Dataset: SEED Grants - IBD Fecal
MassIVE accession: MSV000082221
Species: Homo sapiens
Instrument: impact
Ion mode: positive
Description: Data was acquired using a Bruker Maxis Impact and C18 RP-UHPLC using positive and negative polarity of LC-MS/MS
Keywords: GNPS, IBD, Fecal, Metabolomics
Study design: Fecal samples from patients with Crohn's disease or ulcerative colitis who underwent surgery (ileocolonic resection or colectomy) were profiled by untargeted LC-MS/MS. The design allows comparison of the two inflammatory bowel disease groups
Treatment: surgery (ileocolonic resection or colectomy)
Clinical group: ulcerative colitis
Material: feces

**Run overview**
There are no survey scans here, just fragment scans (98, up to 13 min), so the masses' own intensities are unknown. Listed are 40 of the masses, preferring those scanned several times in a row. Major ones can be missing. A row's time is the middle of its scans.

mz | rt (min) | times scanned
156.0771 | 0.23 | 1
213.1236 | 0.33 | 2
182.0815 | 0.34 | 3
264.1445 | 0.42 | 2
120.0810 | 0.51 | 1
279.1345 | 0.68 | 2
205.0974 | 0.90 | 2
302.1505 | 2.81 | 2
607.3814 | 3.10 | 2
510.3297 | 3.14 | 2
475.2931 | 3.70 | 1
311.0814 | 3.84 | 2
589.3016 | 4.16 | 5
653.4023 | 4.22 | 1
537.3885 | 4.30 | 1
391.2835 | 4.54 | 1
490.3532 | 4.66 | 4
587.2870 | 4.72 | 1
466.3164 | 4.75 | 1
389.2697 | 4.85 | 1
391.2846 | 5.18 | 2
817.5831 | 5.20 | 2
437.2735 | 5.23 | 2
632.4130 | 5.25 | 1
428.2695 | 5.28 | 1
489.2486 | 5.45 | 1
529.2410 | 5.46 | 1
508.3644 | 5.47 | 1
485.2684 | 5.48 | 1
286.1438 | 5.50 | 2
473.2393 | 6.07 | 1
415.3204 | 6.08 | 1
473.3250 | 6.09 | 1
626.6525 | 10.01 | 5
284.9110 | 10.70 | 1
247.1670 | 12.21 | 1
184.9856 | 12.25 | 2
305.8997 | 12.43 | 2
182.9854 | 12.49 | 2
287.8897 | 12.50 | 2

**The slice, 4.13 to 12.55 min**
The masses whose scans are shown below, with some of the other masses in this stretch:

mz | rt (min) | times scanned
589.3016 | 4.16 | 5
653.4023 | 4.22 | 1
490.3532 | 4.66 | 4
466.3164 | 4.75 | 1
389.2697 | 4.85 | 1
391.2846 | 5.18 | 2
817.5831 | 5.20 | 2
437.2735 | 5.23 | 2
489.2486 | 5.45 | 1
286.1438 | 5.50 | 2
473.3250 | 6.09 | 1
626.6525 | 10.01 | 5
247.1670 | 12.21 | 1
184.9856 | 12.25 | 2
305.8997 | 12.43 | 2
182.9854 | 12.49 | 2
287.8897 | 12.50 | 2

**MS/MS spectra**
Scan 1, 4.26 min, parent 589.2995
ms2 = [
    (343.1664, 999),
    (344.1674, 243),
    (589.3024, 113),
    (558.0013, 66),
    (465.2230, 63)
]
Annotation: C33H41N4O6+; most likely C33H40N4O6 as [M+H]+. No structure assigned. A better scan would help confirm this. Confidence 0.84.
Chance of each structure for C33H40N4O6 [M+H]+: C=CC1=C(C)C(CC2=NC(=Cc3[nH]c(CC4NC(=O)C(C)=C4CC)c(C)c3CCC(=O)O)C(CCC(=O)O)=C2C)NC1=O (0.47); other (0.53)
Fragment ions: 589.3024 C33H41N4O6+ (precursor); 343.1664 C19H23N2O4+

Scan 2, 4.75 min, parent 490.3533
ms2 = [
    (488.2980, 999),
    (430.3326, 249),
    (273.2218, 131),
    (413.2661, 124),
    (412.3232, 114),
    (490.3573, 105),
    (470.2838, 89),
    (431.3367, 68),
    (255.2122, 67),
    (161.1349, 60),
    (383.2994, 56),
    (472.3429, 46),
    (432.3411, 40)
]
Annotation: Ion formula C29H48NO5+; adduct and structure open. A better scan would help confirm this.

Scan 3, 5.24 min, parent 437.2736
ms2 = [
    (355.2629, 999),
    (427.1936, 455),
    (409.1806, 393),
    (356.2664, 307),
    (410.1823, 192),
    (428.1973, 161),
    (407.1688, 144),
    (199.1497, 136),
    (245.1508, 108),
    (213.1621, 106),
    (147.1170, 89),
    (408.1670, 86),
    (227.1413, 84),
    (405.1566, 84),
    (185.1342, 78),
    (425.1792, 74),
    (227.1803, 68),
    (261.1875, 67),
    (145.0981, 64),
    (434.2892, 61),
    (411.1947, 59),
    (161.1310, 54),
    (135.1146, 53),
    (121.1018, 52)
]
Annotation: Fragments with one fitting formula: 147.1170 C11H15+, 121.1018 C9H13+. No formula scored well. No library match.

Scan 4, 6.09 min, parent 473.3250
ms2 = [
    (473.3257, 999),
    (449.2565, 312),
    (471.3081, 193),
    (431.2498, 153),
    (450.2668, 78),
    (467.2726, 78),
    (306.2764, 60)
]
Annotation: Ion formula probably C27H46NaO5+. A better scan would help confirm this.

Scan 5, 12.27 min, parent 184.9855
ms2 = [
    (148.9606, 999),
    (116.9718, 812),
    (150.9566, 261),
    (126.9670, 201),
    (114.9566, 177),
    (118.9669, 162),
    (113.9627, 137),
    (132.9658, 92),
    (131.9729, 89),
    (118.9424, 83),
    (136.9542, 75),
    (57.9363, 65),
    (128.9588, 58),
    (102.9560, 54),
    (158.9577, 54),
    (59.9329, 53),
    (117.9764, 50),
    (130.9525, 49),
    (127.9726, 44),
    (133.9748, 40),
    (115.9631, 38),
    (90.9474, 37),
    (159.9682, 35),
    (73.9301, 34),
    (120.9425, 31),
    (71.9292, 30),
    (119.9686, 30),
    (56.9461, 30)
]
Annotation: Likely inorganic or metal-containing ion. Confidence 0.80.

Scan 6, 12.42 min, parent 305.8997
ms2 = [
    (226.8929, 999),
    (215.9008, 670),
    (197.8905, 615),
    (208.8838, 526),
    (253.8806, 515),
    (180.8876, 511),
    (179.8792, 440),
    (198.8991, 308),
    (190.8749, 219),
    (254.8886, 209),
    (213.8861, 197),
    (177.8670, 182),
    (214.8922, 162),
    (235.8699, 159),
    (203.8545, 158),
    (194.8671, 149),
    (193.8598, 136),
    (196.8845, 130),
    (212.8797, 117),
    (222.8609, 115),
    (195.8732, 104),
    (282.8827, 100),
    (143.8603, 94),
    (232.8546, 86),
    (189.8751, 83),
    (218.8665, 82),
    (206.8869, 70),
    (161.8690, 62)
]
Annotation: Likely inorganic or metal-containing ion. Confidence 0.80.

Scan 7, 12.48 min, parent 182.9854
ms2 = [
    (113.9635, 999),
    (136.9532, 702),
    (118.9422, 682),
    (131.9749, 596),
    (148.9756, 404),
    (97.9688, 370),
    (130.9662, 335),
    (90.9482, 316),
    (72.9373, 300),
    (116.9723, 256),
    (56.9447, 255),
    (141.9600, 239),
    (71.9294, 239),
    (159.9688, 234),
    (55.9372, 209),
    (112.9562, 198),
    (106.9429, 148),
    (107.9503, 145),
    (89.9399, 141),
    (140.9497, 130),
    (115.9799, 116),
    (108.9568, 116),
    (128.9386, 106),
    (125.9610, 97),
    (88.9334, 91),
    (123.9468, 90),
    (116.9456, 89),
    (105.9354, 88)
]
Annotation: Likely inorganic or metal-containing ion. Confidence 0.80.

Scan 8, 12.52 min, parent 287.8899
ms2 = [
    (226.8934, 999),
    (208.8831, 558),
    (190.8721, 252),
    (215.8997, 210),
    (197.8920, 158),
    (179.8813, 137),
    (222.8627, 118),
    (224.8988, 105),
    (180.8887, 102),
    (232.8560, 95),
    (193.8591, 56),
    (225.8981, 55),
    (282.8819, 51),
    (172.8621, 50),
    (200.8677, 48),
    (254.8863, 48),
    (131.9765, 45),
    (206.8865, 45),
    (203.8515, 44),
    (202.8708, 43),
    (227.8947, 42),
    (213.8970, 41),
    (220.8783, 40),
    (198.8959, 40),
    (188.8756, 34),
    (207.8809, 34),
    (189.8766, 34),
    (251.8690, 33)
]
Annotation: Likely inorganic or metal-containing ion. Confidence 0.80.

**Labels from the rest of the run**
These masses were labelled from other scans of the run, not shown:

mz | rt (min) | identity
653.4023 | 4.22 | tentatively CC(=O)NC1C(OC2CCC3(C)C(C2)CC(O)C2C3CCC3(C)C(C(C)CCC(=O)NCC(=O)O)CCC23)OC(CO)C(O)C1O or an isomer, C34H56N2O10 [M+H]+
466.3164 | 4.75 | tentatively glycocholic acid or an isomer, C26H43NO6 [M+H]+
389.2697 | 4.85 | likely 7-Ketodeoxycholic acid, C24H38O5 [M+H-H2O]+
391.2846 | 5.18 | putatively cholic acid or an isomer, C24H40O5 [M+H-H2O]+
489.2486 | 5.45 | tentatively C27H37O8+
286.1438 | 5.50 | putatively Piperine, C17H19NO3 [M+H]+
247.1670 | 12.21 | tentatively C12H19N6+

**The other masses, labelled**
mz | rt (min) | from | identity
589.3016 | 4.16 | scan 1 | probably C33H40N4O6 [M+H]+
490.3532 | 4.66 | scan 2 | probably C29H48NO5+
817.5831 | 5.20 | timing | probably [2M+H]+ of the molecule that gives 391.2846 (putatively cholic acid or an isomer)
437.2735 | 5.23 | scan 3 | unknown
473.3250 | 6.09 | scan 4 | tentatively C27H46NaO5+
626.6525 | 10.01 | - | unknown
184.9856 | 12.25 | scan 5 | probably an inorganic or metal-containing ion
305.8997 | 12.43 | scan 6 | probably an inorganic or metal-containing ion
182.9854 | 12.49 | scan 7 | probably an inorganic or metal-containing ion
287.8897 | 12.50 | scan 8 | probably an inorganic or metal-containing ion

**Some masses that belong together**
- At 5.18 min, 2 masses probably come from one molecule, putatively cholic acid or an isomer (C24H40O5): 391.2846 [M+H-H2O]+ and 817.5831 [2M+H]+.